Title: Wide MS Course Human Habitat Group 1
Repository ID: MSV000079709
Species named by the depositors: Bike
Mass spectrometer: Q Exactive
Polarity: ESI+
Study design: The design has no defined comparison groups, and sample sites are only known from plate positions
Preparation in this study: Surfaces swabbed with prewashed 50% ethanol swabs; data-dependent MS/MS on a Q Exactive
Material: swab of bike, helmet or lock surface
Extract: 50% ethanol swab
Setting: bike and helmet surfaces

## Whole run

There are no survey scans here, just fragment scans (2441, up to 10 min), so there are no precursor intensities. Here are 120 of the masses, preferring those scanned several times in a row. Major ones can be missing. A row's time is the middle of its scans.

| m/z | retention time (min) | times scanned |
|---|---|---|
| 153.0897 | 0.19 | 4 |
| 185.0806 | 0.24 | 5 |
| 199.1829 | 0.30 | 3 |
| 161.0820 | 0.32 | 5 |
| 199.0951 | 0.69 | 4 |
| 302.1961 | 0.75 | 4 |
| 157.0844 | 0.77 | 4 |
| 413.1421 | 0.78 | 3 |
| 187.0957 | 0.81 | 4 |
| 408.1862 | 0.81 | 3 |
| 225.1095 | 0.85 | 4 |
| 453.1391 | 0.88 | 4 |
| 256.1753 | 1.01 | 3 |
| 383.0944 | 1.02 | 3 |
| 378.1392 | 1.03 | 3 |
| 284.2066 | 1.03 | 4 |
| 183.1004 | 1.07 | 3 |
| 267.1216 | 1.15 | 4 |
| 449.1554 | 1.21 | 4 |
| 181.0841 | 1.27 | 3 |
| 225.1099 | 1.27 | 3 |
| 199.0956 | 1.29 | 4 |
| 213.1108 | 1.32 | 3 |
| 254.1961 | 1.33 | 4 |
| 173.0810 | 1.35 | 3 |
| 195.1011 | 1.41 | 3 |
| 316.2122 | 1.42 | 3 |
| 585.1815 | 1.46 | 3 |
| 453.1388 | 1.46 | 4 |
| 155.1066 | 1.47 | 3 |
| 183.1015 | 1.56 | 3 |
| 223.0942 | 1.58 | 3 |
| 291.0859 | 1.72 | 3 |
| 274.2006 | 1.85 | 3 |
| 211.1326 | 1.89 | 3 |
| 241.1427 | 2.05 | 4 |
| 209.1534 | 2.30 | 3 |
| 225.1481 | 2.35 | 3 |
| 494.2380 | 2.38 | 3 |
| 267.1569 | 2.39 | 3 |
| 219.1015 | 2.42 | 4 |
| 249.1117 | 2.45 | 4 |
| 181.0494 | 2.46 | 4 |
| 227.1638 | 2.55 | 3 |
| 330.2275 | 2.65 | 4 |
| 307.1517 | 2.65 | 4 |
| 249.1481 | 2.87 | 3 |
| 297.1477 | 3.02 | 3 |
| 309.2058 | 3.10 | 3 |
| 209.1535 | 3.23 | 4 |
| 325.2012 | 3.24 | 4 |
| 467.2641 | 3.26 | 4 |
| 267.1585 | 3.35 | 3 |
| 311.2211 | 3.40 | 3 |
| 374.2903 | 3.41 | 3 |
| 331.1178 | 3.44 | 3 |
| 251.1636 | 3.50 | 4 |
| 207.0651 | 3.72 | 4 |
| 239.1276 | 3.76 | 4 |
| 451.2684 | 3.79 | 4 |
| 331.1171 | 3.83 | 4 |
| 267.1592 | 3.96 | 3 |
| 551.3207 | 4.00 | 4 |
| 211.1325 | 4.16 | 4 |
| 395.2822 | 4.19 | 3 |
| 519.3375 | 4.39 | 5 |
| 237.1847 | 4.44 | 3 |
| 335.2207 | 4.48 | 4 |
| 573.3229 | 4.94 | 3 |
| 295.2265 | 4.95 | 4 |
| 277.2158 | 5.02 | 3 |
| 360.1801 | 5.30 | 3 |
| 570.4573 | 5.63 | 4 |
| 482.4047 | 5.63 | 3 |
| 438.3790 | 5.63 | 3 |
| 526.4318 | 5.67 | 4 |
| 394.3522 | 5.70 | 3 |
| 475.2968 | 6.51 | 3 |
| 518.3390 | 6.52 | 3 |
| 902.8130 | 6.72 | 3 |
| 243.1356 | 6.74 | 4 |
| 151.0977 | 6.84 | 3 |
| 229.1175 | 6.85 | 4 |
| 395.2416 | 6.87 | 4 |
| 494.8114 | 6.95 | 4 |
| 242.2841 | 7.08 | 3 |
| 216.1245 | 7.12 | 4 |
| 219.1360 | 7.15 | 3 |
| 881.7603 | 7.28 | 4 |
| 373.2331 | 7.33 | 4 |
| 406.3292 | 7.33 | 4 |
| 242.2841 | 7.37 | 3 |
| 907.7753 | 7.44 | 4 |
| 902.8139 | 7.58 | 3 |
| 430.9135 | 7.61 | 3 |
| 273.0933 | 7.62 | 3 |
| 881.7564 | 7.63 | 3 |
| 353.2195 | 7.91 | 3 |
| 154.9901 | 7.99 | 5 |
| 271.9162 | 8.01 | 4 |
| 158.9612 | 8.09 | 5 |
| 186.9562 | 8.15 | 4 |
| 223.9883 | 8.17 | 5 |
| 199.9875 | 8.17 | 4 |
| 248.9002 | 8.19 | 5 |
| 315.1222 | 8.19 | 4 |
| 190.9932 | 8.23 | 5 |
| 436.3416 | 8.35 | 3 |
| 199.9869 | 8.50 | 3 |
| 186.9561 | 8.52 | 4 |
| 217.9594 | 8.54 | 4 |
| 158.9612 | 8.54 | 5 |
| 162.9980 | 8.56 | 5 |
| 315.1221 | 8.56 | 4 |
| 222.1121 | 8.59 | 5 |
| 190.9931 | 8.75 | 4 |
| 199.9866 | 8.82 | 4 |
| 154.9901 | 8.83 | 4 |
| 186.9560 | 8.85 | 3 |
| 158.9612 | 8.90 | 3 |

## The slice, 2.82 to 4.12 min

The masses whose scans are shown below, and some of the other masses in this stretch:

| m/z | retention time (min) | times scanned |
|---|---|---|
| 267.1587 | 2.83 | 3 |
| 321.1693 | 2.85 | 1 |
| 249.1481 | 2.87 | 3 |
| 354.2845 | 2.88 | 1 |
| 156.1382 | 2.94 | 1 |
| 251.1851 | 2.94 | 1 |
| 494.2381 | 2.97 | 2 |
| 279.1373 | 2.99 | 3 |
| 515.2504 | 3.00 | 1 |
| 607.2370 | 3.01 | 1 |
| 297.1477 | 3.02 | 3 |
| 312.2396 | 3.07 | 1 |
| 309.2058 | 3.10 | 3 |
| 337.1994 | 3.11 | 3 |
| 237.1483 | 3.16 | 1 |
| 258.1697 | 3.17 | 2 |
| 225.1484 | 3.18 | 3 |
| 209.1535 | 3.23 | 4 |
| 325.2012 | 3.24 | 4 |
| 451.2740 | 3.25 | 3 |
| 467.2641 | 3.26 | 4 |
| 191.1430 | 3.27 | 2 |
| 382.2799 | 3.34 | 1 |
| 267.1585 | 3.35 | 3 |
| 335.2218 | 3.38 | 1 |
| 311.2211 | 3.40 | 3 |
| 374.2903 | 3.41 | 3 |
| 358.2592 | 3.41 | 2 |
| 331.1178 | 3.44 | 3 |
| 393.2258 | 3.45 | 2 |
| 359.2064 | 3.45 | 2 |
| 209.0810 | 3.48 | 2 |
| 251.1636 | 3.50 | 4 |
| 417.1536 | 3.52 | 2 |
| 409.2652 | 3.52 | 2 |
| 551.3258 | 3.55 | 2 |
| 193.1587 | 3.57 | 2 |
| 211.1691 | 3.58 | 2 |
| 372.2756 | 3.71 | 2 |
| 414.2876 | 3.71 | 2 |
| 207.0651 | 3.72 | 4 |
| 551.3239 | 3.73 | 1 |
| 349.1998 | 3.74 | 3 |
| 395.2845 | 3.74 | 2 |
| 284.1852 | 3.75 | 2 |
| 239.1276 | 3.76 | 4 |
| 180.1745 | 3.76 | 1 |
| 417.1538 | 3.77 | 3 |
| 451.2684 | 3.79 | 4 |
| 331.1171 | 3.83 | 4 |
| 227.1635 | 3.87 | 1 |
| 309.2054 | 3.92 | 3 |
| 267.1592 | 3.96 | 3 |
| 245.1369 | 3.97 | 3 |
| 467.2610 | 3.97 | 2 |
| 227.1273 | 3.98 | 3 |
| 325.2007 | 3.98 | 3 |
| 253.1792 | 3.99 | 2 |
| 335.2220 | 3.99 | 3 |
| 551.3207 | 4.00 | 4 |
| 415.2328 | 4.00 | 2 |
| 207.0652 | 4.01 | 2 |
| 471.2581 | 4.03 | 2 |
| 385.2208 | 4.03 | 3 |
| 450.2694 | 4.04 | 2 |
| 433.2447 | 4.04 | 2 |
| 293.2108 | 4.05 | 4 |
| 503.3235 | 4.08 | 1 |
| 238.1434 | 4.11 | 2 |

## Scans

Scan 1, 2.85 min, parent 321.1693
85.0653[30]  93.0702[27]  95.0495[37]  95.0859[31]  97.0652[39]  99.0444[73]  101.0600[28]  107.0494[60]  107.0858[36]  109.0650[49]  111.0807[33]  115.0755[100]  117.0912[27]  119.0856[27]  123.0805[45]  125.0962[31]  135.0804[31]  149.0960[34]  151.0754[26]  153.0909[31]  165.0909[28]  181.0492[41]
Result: Ranked ion formulas (unconfirmed): C18H25O5+, score 0.88. The first would be C18H24O5 as [M+H]+. Under C18H25O5+: peaks explained: 181.0492 C9H9O4+, 165.0909 C10H13O2+, 153.0909 C9H13O2+, 151.0754 C9H11O2+, 119.0856 C9H11+, 117.0912 C6H13O2+, 115.0755 C6H11O2+, 111.0807 C7H11O+, 109.0650 C7H9O+, 107.0858 C8H11+, 107.0494 C7H7O+, 101.0600 C5H9O2+, 99.0444 C5H7O2+, 97.0652 C6H9O+, 95.0859 C7H11+, 95.0495 C6H7O+, 93.0702 C7H9+, 85.0653 C5H9O+. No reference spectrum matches.

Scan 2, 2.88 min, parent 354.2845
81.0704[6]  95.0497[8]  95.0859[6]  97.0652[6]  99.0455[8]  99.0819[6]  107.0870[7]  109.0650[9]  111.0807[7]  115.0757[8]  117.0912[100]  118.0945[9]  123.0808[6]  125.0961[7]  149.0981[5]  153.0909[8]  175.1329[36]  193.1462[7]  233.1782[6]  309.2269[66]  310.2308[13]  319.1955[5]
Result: Ion C17H40NO6+, likely [M+NH4]+ of C17H36O6; structure open. (p = 0.92).
Possible structures for C17H36O6 [M+NH4]+ (probability):
- CCOCC(C)OCC(C)OCC(C)OCC(C)OCC(C)O (0.17)
- CCOC(C)COC(C)COC(C)COC(C)COC(C)CO (0.05)
- not listed (0.78)
Fragment ions:
- 309.2269 = C15H33O6+ (loss of C2H7N)
- 175.1329 = C9H19O3+
- 153.0909 = C9H13O2+
- 117.0912 = C6H13O2+
- 115.0757 = C6H11O2+
- 111.0807 = C7H11O+
- 109.0650 = C7H9O+
- 97.0652 = C6H9O+
- 95.0859 = C7H11+
- 95.0497 = C6H7O+
- 81.0704 = C6H9+

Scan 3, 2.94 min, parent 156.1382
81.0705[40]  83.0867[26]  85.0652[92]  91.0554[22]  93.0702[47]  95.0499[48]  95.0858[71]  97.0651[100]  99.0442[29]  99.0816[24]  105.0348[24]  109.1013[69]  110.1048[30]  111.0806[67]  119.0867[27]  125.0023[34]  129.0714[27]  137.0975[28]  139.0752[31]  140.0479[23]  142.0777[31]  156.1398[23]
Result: The ion is C9H18NO+. (p = 1.00).
Fragment ions:
- 156.1398 = C9H18NO+ precursor
- 111.0806 = C7H11O+ (loss of C2H7N)
- 109.1013 = C8H13+ (loss of CH5NO)
- 99.0816 = C6H11O+ (loss of C3H7N)
- 97.0651 = C6H9O+ (loss of C3H9N)
- 95.0858 = C7H11+ (loss of C2H7NO)
- 93.0702 = C7H9+
- 85.0652 = C5H9O+ (loss of C4H9N)
- 81.0705 = C6H9+ (loss of C3H9NO)

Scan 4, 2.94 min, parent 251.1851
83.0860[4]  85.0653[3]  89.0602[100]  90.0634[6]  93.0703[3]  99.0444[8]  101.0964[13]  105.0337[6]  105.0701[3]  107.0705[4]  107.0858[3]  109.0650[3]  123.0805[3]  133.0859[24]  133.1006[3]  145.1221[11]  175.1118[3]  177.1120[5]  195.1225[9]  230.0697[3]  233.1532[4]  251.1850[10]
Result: Tentative: Tetraethyleneglycol monobutyl ether (C12H26O5, [M+H]+), CCCCOCCOCCOCCOCCO, or a close isomer.
Fragment ions:
- 251.1850 = C12H27O5+ precursor
- 195.1225 = C8H19O5+ (loss of C4H8)
- 177.1120 = C8H17O4+ (loss of C4H10O)
- 145.1221 = C8H17O2+
- 107.0705 = C4H11O3+
- 101.0964 = C6H13O+
- 89.0602 = C4H9O2+
- 83.0860 = C6H11+

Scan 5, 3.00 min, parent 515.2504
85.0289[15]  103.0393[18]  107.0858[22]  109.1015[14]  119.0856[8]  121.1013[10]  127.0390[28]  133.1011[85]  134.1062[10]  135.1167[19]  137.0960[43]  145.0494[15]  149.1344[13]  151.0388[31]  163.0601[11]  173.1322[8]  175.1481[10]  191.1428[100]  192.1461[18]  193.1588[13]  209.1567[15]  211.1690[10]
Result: Ion C25H39O11+, likely [M+H]+ of C25H38O11; structure open. (p = 0.98). Class: Saccharolipids.
Possible structures for C25H38O11 [M+H]+ (probability):
- CC1=CC(=O)CC(C)(C)C1C=CC(C)OC1OC(CO)C(O)C(OC(=O)CC(C)(O)CC(=O)O)C1O (in silico) (0.08)
- CC1=CC(=O)CC(C)(C)C1C=CC(C)OC1OC(COC(=O)CC(C)(O)CC(=O)O)C(O)C(O)C1O (in silico) (0.07)
- not listed (0.85)
Fragment ions:
- 211.1690 = C13H23O2+
- 193.1588 = C13H21O+
- 191.1428 = C13H19O+
- 175.1481 = C13H19+
- 173.1322 = C13H17+
- 163.0601 = C6H11O5+
- 151.0388 = C8H7O3+
- 145.0494 = C6H9O4+
- 137.0960 = C9H13O+
- 135.1167 = C10H15+
- 127.0390 = C6H7O3+
- 119.0856 = C9H11+
- 109.1015 = C8H13+
- 107.0858 = C8H11+
- 103.0393 = C4H7O3+
- 85.0289 = C4H5O2+

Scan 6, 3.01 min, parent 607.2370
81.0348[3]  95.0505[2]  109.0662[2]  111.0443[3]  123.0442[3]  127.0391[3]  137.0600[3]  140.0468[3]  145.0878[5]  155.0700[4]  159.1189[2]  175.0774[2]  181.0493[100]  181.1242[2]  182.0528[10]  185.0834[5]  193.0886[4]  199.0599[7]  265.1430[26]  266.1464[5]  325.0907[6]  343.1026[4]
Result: Ion C30H39O13+, likely [M+H]+ of C30H38O13; structure open. (p = 0.89).
Fragment ions:
- 325.0907 = C15H17O8+
- 265.1430 = C15H21O4+
- 199.0599 = C9H11O5+
- 181.0493 = C9H9O4+

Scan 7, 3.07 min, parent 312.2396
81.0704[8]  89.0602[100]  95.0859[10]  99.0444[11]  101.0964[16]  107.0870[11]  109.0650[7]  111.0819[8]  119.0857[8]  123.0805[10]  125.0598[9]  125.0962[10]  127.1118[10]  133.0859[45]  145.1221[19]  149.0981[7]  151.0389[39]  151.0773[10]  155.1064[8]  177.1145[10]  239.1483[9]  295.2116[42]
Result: Ion C14H34NO6+, likely [M+NH4]+ of C14H30O6; structure open. (p = 0.94).
Possible structures for C14H30O6 [M+NH4]+ (probability):
- 2-[2-[2-[2-(2-butoxyethoxy)ethoxy]ethoxy]ethoxy]ethanol, CCCCOCCOCCOCCOCCOCCO (0.37)
- not listed (0.63)
Fragment ions:
- 295.2116 = C14H31O6+ (loss of NH3)
- 239.1483 = C10H23O6+ (loss of C4H11N)
- 155.1064 = C9H15O2+
- 145.1221 = C8H17O2+
- 127.1118 = C8H15O+
- 125.0598 = C7H9O2+
- 119.0857 = C9H11+
- 109.0650 = C7H9O+
- 101.0964 = C6H13O+
- 99.0444 = C5H7O2+
- 95.0859 = C7H11+
- 89.0602 = C4H9O2+
- 81.0704 = C6H9+

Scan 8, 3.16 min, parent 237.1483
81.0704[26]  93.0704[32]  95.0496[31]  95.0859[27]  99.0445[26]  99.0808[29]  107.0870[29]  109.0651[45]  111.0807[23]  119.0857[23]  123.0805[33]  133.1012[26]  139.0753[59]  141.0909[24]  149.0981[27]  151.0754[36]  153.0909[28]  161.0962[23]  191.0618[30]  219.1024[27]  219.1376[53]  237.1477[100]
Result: The ion is C14H21O3+. (p = 1.00).
Fragment ions:
- 237.1477 = C14H21O3+ precursor
- 219.1376 = C14H19O2+ (loss of H2O)
- 161.0962 = C11H13O+ (loss of C3H8O2)
- 153.0909 = C9H13O2+ (loss of C5H8O)
- 151.0754 = C9H11O2+ (loss of C5H10O)
- 141.0909 = C8H13O2+ (loss of C6H8O)
- 139.0753 = C8H11O2+ (loss of C6H10O)
- 119.0857 = C9H11+
- 111.0807 = C7H11O+
- 109.0651 = C7H9O+
- 99.0808 = C6H11O+
- 99.0445 = C5H7O2+
- 95.0859 = C7H11+
- 95.0496 = C6H7O+
- 93.0704 = C7H9+
- 81.0704 = C6H9+

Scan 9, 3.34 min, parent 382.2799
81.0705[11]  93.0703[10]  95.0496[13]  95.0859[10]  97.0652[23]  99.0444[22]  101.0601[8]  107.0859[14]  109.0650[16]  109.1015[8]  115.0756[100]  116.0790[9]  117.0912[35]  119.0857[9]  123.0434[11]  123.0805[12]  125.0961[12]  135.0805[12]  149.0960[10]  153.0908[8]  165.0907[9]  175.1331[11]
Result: Ion C18H40NO7+, likely [M+NH4]+ of C18H36O7; structure open. (p = 0.95).
Fragment ions:
- 175.1331 = C9H19O3+
- 165.0907 = C10H13O2+
- 153.0908 = C9H13O2+
- 123.0434 = C7H7O2+
- 119.0857 = C9H11+
- 117.0912 = C6H13O2+
- 115.0756 = C6H11O2+
- 109.1015 = C8H13+
- 109.0650 = C7H9O+
- 107.0859 = C8H11+
- 101.0601 = C5H9O2+
- 99.0444 = C5H7O2+
- 97.0652 = C6H9O+
- 95.0859 = C7H11+
- 95.0496 = C6H7O+
- 93.0703 = C7H9+
- 81.0705 = C6H9+

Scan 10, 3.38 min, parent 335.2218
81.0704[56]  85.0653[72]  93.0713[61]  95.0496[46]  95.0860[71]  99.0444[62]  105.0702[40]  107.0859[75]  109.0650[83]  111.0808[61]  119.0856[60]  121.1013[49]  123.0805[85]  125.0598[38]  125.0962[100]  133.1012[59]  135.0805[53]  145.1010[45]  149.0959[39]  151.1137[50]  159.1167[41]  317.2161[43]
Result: The ion is C20H31O4+. (p = 1.00).
Fragment ions:
- 159.1167 = C12H15+
- 145.1010 = C11H13+
- 125.0598 = C7H9O2+
- 119.0856 = C9H11+
- 111.0808 = C7H11O+
- 109.0650 = C7H9O+
- 107.0859 = C8H11+
- 105.0702 = C8H9+
- 99.0444 = C5H7O2+
- 95.0860 = C7H11+
- 95.0496 = C6H7O+
- 85.0653 = C5H9O+
- 81.0704 = C6H9+

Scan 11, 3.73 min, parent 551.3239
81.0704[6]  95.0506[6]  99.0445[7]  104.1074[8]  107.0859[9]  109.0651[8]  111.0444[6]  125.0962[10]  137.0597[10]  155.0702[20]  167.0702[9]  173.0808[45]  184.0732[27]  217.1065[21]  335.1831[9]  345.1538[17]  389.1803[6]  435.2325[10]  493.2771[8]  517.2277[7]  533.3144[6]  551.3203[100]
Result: Neutral losses: H2O to 533.3144. By mass alone: 111.0444 C6H7O2+, 109.0651 C7H9O+, 107.0859 C8H11+, 104.1074 C5H14NO+, 99.0445 C5H7O2+, 81.0704 C6H9+. No confident formula. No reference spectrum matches.

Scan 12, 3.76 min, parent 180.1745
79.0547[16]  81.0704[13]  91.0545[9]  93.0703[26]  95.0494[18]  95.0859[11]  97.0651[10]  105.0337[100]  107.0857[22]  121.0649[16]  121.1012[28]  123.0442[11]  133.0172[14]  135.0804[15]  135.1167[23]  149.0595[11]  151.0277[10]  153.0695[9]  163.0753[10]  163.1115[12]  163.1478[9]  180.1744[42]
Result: The ion is C12H22N+. May be an in-source fragment. Some main peaks are unassigned, so the spectrum may be mixed.

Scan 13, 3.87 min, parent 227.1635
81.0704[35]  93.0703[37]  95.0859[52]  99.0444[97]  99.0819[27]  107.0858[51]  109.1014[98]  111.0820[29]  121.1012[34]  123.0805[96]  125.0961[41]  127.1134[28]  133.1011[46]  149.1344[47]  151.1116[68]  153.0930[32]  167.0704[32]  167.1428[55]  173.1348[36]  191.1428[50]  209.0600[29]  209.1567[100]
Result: Ion C13H23O3+, likely [M+H]+ of C13H22O3; structure open. (p = 0.96).
Fragment ions:
- 191.1428 = C13H19O+ (loss of 2 H2O)
- 167.1428 = C11H19O+ (loss of C2H4O2)
- 151.1116 = C10H15O+ (loss of C3H8O2)
- 109.1014 = C8H13+
- 107.0858 = C8H11+
- 99.0444 = C5H7O2+
- 95.0859 = C7H11+
- 93.0703 = C7H9+
- 81.0704 = C6H9+

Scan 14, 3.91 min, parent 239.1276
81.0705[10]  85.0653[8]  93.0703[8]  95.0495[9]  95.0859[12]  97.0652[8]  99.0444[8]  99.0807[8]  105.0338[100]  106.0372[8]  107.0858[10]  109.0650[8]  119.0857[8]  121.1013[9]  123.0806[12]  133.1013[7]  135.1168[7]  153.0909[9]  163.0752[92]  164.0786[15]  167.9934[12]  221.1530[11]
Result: Ion C13H19O4+, likely [M+H]+ of C13H18O4; structure open. (p = 0.97). Class: Benzene and substituted derivatives.
Fragment ions:
- 163.0752 = C10H11O2+ (loss of C3H8O2)
- 153.0909 = C9H13O2+ (loss of C4H6O2)
- 135.1168 = C10H15+
- 119.0857 = C9H11+
- 109.0650 = C7H9O+
- 107.0858 = C8H11+
- 105.0338 = C7H5O+
- 99.0807 = C6H11O+
- 99.0444 = C5H7O2+
- 97.0652 = C6H9O+
- 95.0859 = C7H11+
- 95.0495 = C6H7O+
- 93.0703 = C7H9+
- 85.0653 = C5H9O+
- 81.0705 = C6H9+

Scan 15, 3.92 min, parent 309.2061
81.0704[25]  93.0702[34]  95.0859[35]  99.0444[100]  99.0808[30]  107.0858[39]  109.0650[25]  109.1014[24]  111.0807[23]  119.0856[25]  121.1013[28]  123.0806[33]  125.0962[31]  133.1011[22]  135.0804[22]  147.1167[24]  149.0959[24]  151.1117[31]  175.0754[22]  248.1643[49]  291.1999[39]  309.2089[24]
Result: The ion is C18H29O4+. (p = 1.00).
Fragment ions:
- 309.2089 = C18H29O4+ precursor
- 151.1117 = C10H15O+
- 147.1167 = C11H15+
- 119.0856 = C9H11+
- 111.0807 = C7H11O+
- 109.1014 = C8H13+
- 109.0650 = C7H9O+
- 107.0858 = C8H11+
- 99.0808 = C6H11O+
- 99.0444 = C5H7O2+
- 95.0859 = C7H11+
- 93.0702 = C7H9+
- 81.0704 = C6H9+

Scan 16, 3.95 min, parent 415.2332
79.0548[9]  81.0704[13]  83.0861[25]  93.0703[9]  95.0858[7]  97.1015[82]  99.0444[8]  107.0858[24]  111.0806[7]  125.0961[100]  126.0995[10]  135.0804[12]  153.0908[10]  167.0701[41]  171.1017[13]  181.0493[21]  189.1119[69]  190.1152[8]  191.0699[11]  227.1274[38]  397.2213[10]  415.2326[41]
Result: The ion is C21H35O8+. (p = 0.94).
Fragment ions:
- 415.2326 = C21H35O8+ precursor
- 397.2213 = C21H33O7+ (loss of H2O)
- 227.1274 = C12H19O4+
- 191.0699 = C11H11O3+
- 189.1119 = C9H17O4+
- 181.0493 = C9H9O4+
- 171.1017 = C9H15O3+
- 167.0701 = C9H11O3+
- 153.0908 = C9H13O2+
- 111.0806 = C7H11O+
- 107.0858 = C8H11+
- 99.0444 = C5H7O2+
- 97.1015 = C7H13+
- 95.0858 = C7H11+
- 93.0703 = C7H9+
- 83.0861 = C6H11+
- 81.0704 = C6H9+
- 79.0548 = C6H7+

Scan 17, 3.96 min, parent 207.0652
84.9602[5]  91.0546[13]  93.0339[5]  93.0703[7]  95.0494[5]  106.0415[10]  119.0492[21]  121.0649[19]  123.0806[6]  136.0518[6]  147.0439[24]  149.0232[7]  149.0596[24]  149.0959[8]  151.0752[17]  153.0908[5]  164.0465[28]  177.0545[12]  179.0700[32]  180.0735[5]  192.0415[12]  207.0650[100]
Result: The ion is C11H11O4+. (p = 1.00).
Fragment ions:
- 207.0650 = C11H11O4+ precursor
- 192.0415 = C10H8O4+•
- 179.0700 = C10H11O3+ (loss of CO)
- 177.0545 = C10H9O3+ (loss of CH2O)
- 164.0465 = C9H8O3+•
- 151.0752 = C9H11O2+ (loss of C2O2)
- 149.0596 = C9H9O2+ (loss of C2H2O2)
- 149.0232 = C8H5O3+ (loss of C3H6O)
- 147.0439 = C9H7O2+ (loss of C2H4O2)
- 136.0518 = C8H8O2+•
- 121.0649 = C8H9O+ (loss of C3H2O3)
- 119.0492 = C8H7O+ (loss of C3H4O3)
- 106.0415 = C7H6O+•
- 95.0494 = C6H7O+
- 93.0703 = C7H9+
- 93.0339 = C6H5O+
- 91.0546 = C7H7+

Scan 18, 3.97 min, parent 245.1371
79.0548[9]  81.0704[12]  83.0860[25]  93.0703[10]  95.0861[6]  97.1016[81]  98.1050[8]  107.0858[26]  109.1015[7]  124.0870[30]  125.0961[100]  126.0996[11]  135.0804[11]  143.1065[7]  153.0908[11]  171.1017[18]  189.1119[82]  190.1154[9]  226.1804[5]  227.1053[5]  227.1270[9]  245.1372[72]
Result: Tentative composition C12H21O5+. (p = 0.67).
Fragment ions:
- 245.1372 = C12H21O5+ precursor
- 227.1270 = C12H19O4+ (loss of H2O)
- 189.1119 = C9H17O4+ (loss of C3H4O)
- 171.1017 = C9H15O3+ (loss of C3H6O2)
- 153.0908 = C9H13O2+ (loss of C3H8O3)
- 143.1065 = C8H15O2+
- 109.1015 = C8H13+
- 107.0858 = C8H11+
- 97.1016 = C7H13+
- 95.0861 = C7H11+
- 93.0703 = C7H9+
- 83.0860 = C6H11+
- 81.0704 = C6H9+
- 79.0548 = C6H7+

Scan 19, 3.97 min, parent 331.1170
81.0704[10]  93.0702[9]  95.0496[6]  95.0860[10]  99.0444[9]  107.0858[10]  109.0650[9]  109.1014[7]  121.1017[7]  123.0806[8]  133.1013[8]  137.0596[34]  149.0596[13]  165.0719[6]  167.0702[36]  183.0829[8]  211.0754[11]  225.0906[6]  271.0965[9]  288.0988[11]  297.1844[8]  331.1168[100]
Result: Ion C18H19O6+, likely [M+H]+ of C18H18O6; structure open. (p = 0.81).
Fragment ions:
- 331.1168 = C18H19O6+ precursor
- 288.0988 = C16H16O5+•
- 271.0965 = C16H15O4+ (loss of C2H4O2)
- 225.0906 = C15H13O2+
- 211.0754 = C14H11O2+
- 167.0702 = C9H11O3+
- 149.0596 = C9H9O2+
- 137.0596 = C8H9O2+
- 109.1014 = C8H13+
- 109.0650 = C7H9O+
- 107.0858 = C8H11+
- 99.0444 = C5H7O2+
- 95.0860 = C7H11+
- 95.0496 = C6H7O+
- 93.0702 = C7H9+
- 81.0704 = C6H9+

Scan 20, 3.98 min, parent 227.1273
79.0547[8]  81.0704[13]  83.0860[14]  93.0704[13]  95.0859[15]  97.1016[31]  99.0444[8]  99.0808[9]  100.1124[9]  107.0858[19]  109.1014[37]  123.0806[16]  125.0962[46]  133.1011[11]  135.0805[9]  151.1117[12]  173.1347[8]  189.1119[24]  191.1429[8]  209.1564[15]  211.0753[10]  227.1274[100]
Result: The ion is C12H19O4+. May be an in-source fragment. (p = 0.99).
Fragment ions:
- 227.1274 = C12H19O4+ precursor
- 189.1119 = C9H17O4+ (loss of C3H2)
- 151.1117 = C10H15O+ (loss of C2H4O3)
- 109.1014 = C8H13+
- 107.0858 = C8H11+
- 99.0808 = C6H11O+
- 99.0444 = C5H7O2+
- 97.1016 = C7H13+
- 95.0859 = C7H11+
- 93.0704 = C7H9+
- 83.0860 = C6H11+
- 81.0704 = C6H9+
- 79.0547 = C6H7+

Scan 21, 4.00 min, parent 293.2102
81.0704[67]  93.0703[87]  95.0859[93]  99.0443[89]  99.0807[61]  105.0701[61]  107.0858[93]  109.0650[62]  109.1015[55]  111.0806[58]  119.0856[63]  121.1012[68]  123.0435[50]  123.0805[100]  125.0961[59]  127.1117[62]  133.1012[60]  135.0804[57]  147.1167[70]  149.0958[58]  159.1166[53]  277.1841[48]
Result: The ion is C18H29O3+. (p = 1.00).
Fragment ions:
- 159.1166 = C12H15+
- 147.1167 = C11H15+
- 127.1117 = C8H15O+
- 123.0435 = C7H7O2+
- 119.0856 = C9H11+
- 111.0806 = C7H11O+
- 109.1015 = C8H13+
- 109.0650 = C7H9O+
- 107.0858 = C8H11+
- 105.0701 = C8H9+
- 99.0807 = C6H11O+
- 99.0443 = C5H7O2+
- 95.0859 = C7H11+
- 93.0703 = C7H9+
- 81.0704 = C6H9+

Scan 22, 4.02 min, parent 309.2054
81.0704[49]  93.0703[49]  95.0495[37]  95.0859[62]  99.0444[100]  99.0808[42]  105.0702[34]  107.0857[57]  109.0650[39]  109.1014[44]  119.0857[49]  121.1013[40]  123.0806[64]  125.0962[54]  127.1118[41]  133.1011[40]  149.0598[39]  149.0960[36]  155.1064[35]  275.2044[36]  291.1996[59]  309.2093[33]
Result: The ion is C18H29O4+. (p = 1.00).
Fragment ions:
- 309.2093 = C18H29O4+ precursor
- 155.1064 = C9H15O2+
- 149.0598 = C9H9O2+
- 127.1118 = C8H15O+
- 119.0857 = C9H11+
- 109.1014 = C8H13+
- 109.0650 = C7H9O+
- 107.0857 = C8H11+
- 105.0702 = C8H9+
- 99.0808 = C6H11O+
- 99.0444 = C5H7O2+
- 95.0859 = C7H11+
- 95.0495 = C6H7O+
- 93.0703 = C7H9+
- 81.0704 = C6H9+

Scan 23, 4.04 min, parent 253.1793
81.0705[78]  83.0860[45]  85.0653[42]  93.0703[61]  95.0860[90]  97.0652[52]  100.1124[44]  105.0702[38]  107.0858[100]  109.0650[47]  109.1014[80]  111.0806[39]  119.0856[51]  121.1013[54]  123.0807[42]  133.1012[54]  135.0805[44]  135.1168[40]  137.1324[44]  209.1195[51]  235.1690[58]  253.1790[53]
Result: Ion C15H25O3+, likely [M+H]+ of C15H24O3; structure open. (p = 0.92).
Fragment ions:
- 253.1790 = C15H25O3+ precursor
- 235.1690 = C15H23O2+ (loss of H2O)
- 137.1324 = C10H17+
- 135.1168 = C10H15+
- 119.0856 = C9H11+
- 111.0806 = C7H11O+
- 109.1014 = C8H13+
- 109.0650 = C7H9O+
- 107.0858 = C8H11+
- 105.0702 = C8H9+
- 97.0652 = C6H9O+
- 95.0860 = C7H11+
- 93.0703 = C7H9+
- 85.0653 = C5H9O+
- 83.0860 = C6H11+
- 81.0705 = C6H9+

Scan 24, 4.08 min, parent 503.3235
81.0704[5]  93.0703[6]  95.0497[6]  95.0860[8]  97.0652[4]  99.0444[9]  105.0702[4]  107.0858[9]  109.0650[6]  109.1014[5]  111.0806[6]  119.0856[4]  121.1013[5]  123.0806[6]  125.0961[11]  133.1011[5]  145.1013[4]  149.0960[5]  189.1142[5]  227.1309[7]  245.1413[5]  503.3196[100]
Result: By mass alone: 145.1013 C11H13+, 119.0856 C9H11+, 111.0806 C7H11O+, 109.1014 C8H13+, 109.0650 C7H9O+, 107.0858 C8H11+, 105.0702 C8H9+, 99.0444 C5H7O2+, 97.0652 C6H9O+, 95.0860 C7H11+, 95.0497 C6H7O+, 93.0703 C7H9+, 81.0704 C6H9+. No confident formula. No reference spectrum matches.

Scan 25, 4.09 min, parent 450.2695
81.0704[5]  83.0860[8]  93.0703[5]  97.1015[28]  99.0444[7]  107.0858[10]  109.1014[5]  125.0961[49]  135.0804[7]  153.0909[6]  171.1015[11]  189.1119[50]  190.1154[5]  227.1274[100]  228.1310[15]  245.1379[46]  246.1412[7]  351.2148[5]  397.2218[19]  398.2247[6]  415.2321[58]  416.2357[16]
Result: Tentative composition C21H40NO9+.
Fragment ions:
- 415.2321 = C21H35O8+ (loss of H2O + NH3)
- 397.2218 = C21H33O7+ (loss of 2 H2O + NH3)
- 245.1379 = C12H21O5+
- 227.1274 = C12H19O4+
- 189.1119 = C9H17O4+
- 171.1015 = C9H15O3+
- 153.0909 = C9H13O2+
- 109.1014 = C8H13+
- 107.0858 = C8H11+
- 99.0444 = C5H7O2+
- 97.1015 = C7H13+
- 93.0703 = C7H9+
- 83.0860 = C6H11+
- 81.0704 = C6H9+

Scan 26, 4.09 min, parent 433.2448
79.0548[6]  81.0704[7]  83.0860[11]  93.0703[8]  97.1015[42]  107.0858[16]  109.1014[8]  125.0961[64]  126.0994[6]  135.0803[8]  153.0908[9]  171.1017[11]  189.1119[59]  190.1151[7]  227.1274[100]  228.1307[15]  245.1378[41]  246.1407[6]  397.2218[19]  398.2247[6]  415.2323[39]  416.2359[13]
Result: Tentative composition C21H37O9+.
Fragment ions:
- 415.2323 = C21H35O8+ (loss of H2O)
- 397.2218 = C21H33O7+ (loss of 2 H2O)
- 245.1378 = C12H21O5+
- 227.1274 = C12H19O4+
- 189.1119 = C9H17O4+
- 171.1017 = C9H15O3+
- 153.0908 = C9H13O2+
- 109.1014 = C8H13+
- 107.0858 = C8H11+
- 97.1015 = C7H13+
- 93.0703 = C7H9+
- 83.0860 = C6H11+
- 81.0704 = C6H9+
- 79.0548 = C6H7+

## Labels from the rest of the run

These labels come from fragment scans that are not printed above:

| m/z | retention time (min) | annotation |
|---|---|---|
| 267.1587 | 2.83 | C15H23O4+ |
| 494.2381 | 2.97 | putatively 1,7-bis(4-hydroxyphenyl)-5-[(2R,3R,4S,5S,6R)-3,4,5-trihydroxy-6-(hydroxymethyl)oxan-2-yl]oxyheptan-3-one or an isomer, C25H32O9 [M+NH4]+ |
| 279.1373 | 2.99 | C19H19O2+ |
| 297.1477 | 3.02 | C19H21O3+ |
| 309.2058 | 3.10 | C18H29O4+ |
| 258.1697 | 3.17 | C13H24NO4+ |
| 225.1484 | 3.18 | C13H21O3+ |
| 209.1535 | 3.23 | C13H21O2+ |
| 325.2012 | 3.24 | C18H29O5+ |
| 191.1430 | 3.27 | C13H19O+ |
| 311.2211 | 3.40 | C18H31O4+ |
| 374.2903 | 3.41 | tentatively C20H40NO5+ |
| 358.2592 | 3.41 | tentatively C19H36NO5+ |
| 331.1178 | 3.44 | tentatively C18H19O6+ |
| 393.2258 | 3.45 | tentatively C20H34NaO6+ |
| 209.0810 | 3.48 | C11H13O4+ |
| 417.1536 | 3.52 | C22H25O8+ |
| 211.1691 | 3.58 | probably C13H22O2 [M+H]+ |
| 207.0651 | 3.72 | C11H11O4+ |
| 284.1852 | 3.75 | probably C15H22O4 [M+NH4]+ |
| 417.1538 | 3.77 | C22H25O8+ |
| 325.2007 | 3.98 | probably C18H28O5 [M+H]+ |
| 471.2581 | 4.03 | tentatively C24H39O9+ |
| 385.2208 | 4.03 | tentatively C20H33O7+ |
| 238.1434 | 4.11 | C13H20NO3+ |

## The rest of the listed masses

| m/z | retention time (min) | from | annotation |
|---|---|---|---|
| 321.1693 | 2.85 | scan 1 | no label |
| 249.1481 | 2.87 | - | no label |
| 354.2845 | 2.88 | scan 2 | probably C17H36O6 [M+NH4]+ |
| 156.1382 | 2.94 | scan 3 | C9H18NO+ |
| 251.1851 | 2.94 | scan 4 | tentatively Tetraethyleneglycol monobutyl ether or an isomer, C12H26O5 [M+H]+, usually a lab contaminant |
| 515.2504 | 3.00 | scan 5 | probably C25H38O11 [M+H]+ |
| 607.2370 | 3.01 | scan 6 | probably C30H38O13 [M+H]+ |
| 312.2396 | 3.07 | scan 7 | probably C14H30O6 [M+NH4]+ |
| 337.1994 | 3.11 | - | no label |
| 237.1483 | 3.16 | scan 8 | C14H21O3+ |
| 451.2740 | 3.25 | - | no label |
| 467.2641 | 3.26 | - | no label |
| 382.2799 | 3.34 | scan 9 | probably C18H36O7 [M+NH4]+ |
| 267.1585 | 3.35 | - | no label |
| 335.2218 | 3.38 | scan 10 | C20H31O4+ |
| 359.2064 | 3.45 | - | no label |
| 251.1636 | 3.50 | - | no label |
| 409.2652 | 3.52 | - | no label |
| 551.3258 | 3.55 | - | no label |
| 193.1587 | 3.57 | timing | probably [M+H-H2O]+ of the molecule that gives 211.1691 (C13H22O2) |
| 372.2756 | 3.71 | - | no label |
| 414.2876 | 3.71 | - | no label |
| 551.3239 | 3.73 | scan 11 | no label |
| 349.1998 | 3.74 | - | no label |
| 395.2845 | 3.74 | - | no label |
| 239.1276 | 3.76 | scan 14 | probably C13H18O4 [M+H]+ |
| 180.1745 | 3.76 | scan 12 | probably C12H22N+ (the spectrum may be mixed) |
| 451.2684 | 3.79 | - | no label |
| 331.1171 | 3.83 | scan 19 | probably C18H18O6 [M+H]+ |
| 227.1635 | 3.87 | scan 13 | probably C13H22O3 [M+H]+ |
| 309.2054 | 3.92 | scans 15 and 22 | C18H29O4+ |
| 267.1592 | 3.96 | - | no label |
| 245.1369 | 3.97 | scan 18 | tentatively C12H21O5+ |
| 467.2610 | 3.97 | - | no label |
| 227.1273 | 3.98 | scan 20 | C12H19O4+ |
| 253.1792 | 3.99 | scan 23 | probably C15H24O3 [M+H]+ |
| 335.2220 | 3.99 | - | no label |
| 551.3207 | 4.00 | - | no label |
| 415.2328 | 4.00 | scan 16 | C21H35O8+ |
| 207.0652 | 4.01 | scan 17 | C11H11O4+ |
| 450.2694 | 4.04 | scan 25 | tentatively C21H40NO9+ |
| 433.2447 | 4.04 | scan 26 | tentatively C21H37O9+ |
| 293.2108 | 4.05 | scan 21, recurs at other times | C18H29O3+ (perhaps background, or a peak's tail) |
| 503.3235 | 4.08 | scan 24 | no label |

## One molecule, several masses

- At 3.58 min, 2 masses probably come from one molecule, C13H22O2: 211.1691 [M+H]+ and 193.1587 [M+H-H2O]+.